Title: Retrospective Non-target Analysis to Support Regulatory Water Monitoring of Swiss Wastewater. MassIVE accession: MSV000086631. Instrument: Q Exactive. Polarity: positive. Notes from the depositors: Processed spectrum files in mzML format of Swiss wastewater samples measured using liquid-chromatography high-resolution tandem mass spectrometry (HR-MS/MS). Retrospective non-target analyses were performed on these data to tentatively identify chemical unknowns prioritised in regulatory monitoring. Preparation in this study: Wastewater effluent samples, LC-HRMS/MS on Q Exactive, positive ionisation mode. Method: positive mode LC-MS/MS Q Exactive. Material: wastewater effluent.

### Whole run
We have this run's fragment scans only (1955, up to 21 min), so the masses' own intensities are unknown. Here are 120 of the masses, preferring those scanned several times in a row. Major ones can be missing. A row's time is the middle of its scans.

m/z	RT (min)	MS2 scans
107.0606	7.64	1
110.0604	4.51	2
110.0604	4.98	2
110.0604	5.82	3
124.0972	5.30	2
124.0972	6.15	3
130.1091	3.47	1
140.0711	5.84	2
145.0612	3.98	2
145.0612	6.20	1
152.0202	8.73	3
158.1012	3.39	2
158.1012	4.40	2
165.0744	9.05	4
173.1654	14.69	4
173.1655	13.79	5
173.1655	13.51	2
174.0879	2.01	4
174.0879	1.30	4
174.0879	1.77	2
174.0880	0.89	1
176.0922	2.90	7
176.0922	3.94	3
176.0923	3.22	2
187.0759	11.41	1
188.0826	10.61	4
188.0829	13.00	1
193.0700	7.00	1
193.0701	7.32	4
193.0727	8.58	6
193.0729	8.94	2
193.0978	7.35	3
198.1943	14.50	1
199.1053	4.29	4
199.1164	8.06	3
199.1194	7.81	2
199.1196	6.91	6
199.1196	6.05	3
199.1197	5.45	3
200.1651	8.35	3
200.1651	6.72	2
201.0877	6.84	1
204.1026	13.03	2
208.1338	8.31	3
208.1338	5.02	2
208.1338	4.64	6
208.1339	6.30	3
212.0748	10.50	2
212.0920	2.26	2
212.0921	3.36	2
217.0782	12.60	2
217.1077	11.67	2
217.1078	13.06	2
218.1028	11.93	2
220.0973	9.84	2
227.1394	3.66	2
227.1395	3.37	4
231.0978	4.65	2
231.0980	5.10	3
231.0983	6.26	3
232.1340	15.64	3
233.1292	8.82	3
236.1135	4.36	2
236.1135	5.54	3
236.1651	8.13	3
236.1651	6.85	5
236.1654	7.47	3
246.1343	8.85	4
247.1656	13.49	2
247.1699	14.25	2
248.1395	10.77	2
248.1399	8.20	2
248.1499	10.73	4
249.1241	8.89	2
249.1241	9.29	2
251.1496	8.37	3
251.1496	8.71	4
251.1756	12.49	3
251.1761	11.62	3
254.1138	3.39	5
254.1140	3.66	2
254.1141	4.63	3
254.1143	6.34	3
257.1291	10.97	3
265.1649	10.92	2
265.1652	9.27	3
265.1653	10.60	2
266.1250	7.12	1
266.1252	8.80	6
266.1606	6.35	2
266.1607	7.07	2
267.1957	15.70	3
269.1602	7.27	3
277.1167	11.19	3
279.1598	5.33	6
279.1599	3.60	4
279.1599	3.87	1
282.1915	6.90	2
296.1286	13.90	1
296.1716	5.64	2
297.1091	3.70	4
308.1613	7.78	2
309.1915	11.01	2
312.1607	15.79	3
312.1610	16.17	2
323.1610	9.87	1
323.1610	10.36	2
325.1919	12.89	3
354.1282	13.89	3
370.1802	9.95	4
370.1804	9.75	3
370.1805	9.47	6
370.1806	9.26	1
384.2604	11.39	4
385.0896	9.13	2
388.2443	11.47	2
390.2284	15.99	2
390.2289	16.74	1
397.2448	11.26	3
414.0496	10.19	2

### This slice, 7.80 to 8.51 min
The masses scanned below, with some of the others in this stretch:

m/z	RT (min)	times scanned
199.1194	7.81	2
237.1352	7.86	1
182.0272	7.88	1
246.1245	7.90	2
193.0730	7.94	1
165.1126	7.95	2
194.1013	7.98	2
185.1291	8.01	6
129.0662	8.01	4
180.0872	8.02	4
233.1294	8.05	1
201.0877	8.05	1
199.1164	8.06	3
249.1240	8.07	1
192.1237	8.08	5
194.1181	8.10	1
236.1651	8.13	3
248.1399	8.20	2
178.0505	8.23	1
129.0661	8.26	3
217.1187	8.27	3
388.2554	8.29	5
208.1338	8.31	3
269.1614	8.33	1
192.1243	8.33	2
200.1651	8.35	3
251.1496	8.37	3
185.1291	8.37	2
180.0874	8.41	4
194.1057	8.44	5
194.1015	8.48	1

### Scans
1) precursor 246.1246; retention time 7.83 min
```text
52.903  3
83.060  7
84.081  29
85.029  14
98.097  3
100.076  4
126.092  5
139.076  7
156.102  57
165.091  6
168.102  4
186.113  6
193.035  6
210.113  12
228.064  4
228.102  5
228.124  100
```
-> By mass alone: 156.102 C8H14NO2+, 139.076 C8H11O2+, 126.092 C7H12NO+, 85.029 C4H5O2+, 84.081 C5H10N+, 83.060 C4H7N2+. Formula: undetermined. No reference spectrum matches.

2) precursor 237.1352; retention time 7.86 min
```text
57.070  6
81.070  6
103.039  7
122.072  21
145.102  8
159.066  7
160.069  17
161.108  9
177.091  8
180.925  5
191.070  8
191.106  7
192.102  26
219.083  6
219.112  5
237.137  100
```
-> Mass differences fit C6H12O6 to 57.070. By mass alone: 161.108 C10H13N2+, 145.102 C11H13+, 122.072 C6H8N3+, 103.039 C4H7O3+, 57.070 C4H9+. Formula: undetermined. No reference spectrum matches.

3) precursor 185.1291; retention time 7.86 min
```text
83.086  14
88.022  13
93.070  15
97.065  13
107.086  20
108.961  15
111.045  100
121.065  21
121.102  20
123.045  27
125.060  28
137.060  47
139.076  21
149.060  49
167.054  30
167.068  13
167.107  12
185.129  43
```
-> Tentative composition C9H17N2O2+.
Peak formulas, by exact mass:
- m/z 83.086 C6H11+ loss of C3H6N2O2
- m/z 93.070 C7H9+ loss of C2H8N2O2
- m/z 97.065 C6H9O+ loss of C3H8N2O
- m/z 107.086 C8H11+ loss of CH6N2O2
- m/z 111.045 C6H7O2+ loss of C3H10N2
- m/z 121.065 C8H9O+
- m/z 125.060 C7H9O2+ loss of C2H8N2
- m/z 139.076 C8H11O2+ loss of CH6N2
- m/z 185.129 C9H17N2O2+ (precursor)

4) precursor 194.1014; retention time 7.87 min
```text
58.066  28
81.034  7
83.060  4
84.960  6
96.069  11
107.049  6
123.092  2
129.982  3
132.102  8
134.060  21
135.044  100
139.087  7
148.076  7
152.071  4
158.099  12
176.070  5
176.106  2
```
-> By mass alone: 132.102 C6H14NO2+, 58.066 C3H8N+. Formula: undetermined. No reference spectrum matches.

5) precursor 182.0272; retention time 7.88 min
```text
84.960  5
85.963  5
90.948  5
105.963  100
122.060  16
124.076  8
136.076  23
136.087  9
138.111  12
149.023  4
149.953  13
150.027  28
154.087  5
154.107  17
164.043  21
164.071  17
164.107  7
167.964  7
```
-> Reads as calcium adduct ion (CaC2H12N3O2S+).

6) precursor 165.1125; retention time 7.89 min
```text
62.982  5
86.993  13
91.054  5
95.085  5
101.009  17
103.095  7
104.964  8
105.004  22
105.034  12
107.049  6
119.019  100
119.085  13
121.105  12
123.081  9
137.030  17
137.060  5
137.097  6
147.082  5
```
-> Formula: undetermined. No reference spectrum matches.

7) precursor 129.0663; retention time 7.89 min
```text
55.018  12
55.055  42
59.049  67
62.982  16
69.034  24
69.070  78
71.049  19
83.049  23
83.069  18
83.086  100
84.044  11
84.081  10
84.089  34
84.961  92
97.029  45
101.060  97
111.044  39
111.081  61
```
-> Composition C5H9N2O2+; not identified further.

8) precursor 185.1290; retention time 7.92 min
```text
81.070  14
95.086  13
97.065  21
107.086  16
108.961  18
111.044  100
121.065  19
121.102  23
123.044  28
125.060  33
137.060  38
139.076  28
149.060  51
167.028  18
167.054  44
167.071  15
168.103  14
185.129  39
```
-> Tentative composition C9H17N2O2+.
Peak formulas, by exact mass:
- m/z 81.070 C6H9+ loss of C3H8N2O2
- m/z 95.086 C7H11+ loss of C2H6N2O2
- m/z 97.065 C6H9O+ loss of C3H8N2O
- m/z 107.086 C8H11+ loss of CH6N2O2
- m/z 111.044 C6H7O2+ loss of C3H10N2
- m/z 121.065 C8H9O+
- m/z 125.060 C7H9O2+ loss of C2H8N2
- m/z 139.076 C8H11O2+ loss of CH6N2
- m/z 168.103 C9H14NO2+ loss of NH3
- m/z 185.129 C9H17N2O2+ (precursor)

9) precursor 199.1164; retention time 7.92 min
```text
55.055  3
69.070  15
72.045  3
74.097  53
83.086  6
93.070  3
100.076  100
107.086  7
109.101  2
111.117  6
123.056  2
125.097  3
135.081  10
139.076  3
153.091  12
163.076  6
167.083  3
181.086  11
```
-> By mass alone: 111.117 C8H15+, 107.086 C8H11+, 100.076 C5H10NO+, 83.086 C6H11+, 74.097 C4H12N+, 69.070 C5H9+. Formula: undetermined. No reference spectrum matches.

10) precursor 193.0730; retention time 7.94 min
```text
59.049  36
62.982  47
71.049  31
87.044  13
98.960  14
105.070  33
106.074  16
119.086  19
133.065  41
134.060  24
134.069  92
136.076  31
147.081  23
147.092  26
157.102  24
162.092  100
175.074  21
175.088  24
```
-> By mass alone: 136.076 C8H10NO+, 119.086 C9H11+, 71.049 C4H7O+, 59.049 C3H7O+. Formula: undetermined. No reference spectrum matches.

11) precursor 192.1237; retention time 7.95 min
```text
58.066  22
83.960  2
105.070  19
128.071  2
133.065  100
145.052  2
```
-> Tentative composition C8H18NO4+. The call may need more than this one scan.

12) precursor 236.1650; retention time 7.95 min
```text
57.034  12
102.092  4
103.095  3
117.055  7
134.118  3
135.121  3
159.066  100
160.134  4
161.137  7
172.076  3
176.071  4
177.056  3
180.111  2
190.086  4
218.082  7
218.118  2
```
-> By mass alone: 57.034 C3H5O+. Formula: undetermined. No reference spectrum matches.

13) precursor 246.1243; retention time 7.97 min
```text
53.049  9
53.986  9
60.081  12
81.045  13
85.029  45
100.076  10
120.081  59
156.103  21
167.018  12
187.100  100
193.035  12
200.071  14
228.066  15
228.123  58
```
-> Tentative composition C13H16N3O2+. The call may need more than this one scan.
Candidates for C13H15N3O2 [M+H]+, with the chance of each:
- 4-Acetamidoantipyrine, CC(=O)Nc1c(C)n(C)n(-c2ccccc2)c1=O, p=0.45
- none of these, p=0.55
Peak formulas, by exact mass:
- m/z 60.081 C3H10N+ loss of C10H6N2O2
- m/z 81.045 C4H5N2+ loss of C9H11NO2
- m/z 85.029 C4H5O2+ loss of C9H11N3
- m/z 100.076 C5H10NO+ loss of C8H6N2O
- m/z 120.081 C8H10N+ loss of C5H6N2O2
- m/z 187.100 C12H13NO+•
- m/z 200.071 C12H10NO2+ loss of CH6N2

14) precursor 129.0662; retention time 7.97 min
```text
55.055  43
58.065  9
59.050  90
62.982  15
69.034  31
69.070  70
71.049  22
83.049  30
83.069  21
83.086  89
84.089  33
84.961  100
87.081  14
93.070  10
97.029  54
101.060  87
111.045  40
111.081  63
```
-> Composition C5H9N2O2+; not identified further.

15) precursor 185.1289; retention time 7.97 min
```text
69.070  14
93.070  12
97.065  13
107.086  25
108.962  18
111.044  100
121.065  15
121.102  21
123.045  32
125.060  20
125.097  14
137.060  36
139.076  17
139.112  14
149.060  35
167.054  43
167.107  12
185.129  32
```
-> Tentative composition C9H17N2O2+.

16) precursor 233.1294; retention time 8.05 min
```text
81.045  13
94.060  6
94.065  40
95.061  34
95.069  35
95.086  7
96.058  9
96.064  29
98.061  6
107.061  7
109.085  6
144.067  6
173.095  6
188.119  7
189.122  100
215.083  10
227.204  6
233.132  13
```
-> By mass alone: 107.061 C6H7N2+, 95.086 C7H11+, 95.061 C5H7N2+, 94.065 C6H8N+, 81.045 C4H5N2+. Formula: undetermined. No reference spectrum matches.

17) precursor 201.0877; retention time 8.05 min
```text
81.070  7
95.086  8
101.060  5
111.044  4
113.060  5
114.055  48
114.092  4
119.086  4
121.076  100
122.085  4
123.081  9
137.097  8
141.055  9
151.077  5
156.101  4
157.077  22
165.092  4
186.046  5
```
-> Tentative composition C8H13N2O4+. This scan alone may not settle the call.
Peak formulas, by exact mass:
- m/z 81.070 C6H9+ loss of C2H4N2O4
- m/z 95.086 C7H11+ loss of CH2N2O4
- m/z 101.060 C5H9O2+ loss of C3H4N2O2
- m/z 111.044 C6H7O2+ loss of C2H6N2O2
- m/z 113.060 C6H9O2+ loss of C2H4N2O2
- m/z 114.055 C5H8NO2+ loss of C3H5NO2
- m/z 121.076 C7H9N2+ loss of CH4O4
- m/z 141.055 C7H9O3+ loss of CH4N2O

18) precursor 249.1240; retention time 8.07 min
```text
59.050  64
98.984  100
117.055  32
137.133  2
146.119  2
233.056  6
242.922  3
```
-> By mass alone: 117.055 C5H9O3+, 59.050 C3H7O+. Formula: undetermined. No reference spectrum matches.

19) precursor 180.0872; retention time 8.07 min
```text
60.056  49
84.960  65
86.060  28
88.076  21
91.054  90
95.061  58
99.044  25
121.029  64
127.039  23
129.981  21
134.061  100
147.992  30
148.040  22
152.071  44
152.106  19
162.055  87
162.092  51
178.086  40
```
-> By mass alone: 95.061 C5H7N2+, 88.076 C4H10NO+, 86.060 C4H8NO+. Formula: undetermined. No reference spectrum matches.

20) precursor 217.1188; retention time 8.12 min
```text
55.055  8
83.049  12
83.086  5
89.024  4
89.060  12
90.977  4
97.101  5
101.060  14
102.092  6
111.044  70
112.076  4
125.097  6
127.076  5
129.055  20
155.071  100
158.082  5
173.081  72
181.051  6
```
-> Tentative composition C9H17N2O4+. This scan alone may not settle the call.
Peak formulas, by exact mass:
- m/z 55.055 C4H7+ loss of C5H10N2O4
- m/z 83.049 C5H7O+ loss of C4H10N2O3
- m/z 83.086 C6H11+ loss of C3H6N2O4
- m/z 89.024 C3H5O3+ loss of C6H12N2O
- m/z 89.060 C4H9O2+ loss of C5H8N2O2
- m/z 97.101 C7H13+ loss of C2H4N2O4
- m/z 101.060 C5H9O2+ loss of C4H8N2O2
- m/z 102.092 C5H12NO+ loss of C4H5NO3
- m/z 111.044 C6H7O2+ loss of C3H10N2O2
- m/z 112.076 C6H10NO+ loss of C3H7NO3
- m/z 125.097 C8H13O+ loss of CH4N2O3
- m/z 127.076 C7H11O2+ loss of C2H6N2O2
- m/z 129.055 C6H9O3+ loss of C3H8N2O
- m/z 155.071 C8H11O3+ loss of CH6N2O
- m/z 158.082 C7H12NO3+ loss of C2H5NO
- m/z 173.081 C8H13O4+ loss of CH4N2

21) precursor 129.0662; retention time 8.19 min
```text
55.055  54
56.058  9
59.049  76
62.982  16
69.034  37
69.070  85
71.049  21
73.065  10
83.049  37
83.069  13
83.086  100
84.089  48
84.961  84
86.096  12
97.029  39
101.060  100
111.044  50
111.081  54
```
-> Composition C5H9N2O2+; not identified further.

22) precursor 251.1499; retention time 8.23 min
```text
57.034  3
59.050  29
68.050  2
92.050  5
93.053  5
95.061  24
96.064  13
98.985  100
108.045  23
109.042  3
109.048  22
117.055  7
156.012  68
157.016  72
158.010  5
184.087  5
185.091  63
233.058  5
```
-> Composition C11H23O6+; not identified further. This scan alone may not settle the call. Some main peaks are unassigned, so the spectrum may be mixed.

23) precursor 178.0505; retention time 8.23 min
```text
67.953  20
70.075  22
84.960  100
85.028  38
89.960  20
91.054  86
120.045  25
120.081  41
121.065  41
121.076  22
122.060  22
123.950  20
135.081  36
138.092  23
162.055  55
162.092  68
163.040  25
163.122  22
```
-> By mass alone: 122.060 C7H8NO+, 91.054 C7H7+, 85.028 C4H5O2+. Formula: undetermined. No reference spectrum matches.

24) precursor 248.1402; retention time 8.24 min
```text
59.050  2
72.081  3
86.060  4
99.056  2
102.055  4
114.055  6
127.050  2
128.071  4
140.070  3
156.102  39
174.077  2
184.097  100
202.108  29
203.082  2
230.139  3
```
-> By mass alone: 156.102 C8H14NO2+, 114.055 C5H8NO2+. Formula: undetermined. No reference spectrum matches.

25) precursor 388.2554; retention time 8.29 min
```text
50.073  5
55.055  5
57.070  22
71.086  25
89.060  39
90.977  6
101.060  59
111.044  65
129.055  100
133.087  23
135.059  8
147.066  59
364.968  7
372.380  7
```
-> Reads as magnesium adduct ion (MgC18H38NO6+).

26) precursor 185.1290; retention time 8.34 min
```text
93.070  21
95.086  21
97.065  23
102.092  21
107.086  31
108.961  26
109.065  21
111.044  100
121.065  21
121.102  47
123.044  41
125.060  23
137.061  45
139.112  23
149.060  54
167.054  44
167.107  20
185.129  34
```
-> Tentative composition C9H17N2O2+.
Peak formulas, by exact mass:
- m/z 93.070 C7H9+ loss of C2H8N2O2
- m/z 95.086 C7H11+ loss of C2H6N2O2
- m/z 97.065 C6H9O+ loss of C3H8N2O
- m/z 102.092 C5H12NO+ loss of C4H5NO
- m/z 107.086 C8H11+ loss of CH6N2O2
- m/z 109.065 C7H9O+ loss of C2H8N2O
- m/z 111.044 C6H7O2+ loss of C3H10N2
- m/z 121.065 C8H9O+
- m/z 125.060 C7H9O2+ loss of C2H8N2
- m/z 185.129 C9H17N2O2+ (precursor)

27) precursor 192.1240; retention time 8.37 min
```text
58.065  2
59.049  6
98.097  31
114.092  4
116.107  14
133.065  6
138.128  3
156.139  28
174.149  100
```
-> By mass alone: 116.107 C6H14NO+, 98.097 C6H12N+, 59.049 C3H7O+. Formula: undetermined. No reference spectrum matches.

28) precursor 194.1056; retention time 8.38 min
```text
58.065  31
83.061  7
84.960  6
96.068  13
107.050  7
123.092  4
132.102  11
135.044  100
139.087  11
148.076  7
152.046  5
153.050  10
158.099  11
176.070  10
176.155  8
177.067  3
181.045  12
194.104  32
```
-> By mass alone: 139.087 C7H11N2O+, 83.061 C4H7N2+, 58.065 C3H8N+. Formula: undetermined. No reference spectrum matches.

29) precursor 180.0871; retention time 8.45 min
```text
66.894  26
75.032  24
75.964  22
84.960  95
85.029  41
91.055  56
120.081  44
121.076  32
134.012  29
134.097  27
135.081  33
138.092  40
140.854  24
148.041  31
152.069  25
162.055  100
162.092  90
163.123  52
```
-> Formula: undetermined. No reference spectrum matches.

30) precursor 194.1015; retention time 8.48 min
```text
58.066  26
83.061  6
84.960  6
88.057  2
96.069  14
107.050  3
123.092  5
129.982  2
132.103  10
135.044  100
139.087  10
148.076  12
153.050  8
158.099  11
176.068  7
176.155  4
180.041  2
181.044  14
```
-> By mass alone: 132.103 C6H14NO2+, 83.061 C4H7N2+, 58.066 C3H8N+. Formula: undetermined. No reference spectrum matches.

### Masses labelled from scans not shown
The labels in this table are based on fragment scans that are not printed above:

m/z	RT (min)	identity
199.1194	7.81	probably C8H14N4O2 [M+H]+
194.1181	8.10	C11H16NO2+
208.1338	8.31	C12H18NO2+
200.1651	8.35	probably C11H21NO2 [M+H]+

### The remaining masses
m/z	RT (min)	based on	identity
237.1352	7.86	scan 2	unknown
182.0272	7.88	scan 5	probably a calcium adduct ion
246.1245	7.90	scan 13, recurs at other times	tentatively C13H16N3O2+ (perhaps background, or a peak's tail)
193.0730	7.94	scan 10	unknown
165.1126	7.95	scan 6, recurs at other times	unknown (perhaps background, or a peak's tail)
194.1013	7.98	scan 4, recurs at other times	unknown (perhaps background, or a peak's tail)
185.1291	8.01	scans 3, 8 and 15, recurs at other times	tentatively C9H17N2O2+ (perhaps background, or a peak's tail)
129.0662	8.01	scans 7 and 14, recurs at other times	probably C5H9N2O2+ (perhaps background, or a peak's tail)
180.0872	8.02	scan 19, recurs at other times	unknown (perhaps background, or a peak's tail)
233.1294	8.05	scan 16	unknown
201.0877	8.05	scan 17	tentatively C8H13N2O4+
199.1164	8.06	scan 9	unknown
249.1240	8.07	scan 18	unknown
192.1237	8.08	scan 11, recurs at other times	tentatively C8H18NO4+ (perhaps background, or a peak's tail)
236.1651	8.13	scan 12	unknown
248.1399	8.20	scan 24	unknown
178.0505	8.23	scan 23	unknown
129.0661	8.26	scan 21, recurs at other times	probably C5H9N2O2+ (perhaps background, or a peak's tail)
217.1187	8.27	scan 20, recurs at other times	tentatively C9H17N2O4+ (perhaps background, or a peak's tail)
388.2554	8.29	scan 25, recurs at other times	probably a magnesium adduct ion (perhaps background, or a peak's tail)
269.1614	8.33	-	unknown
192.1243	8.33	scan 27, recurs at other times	unknown (perhaps background, or a peak's tail)
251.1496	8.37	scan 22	probably C11H23O6+ (the spectrum may be mixed)
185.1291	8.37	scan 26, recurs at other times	tentatively C9H17N2O2+ (perhaps background, or a peak's tail)
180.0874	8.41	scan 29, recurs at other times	unknown (perhaps background, or a peak's tail)
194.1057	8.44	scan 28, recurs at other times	unknown (perhaps background, or a peak's tail)
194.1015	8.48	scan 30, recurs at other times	unknown (perhaps background, or a peak's tail)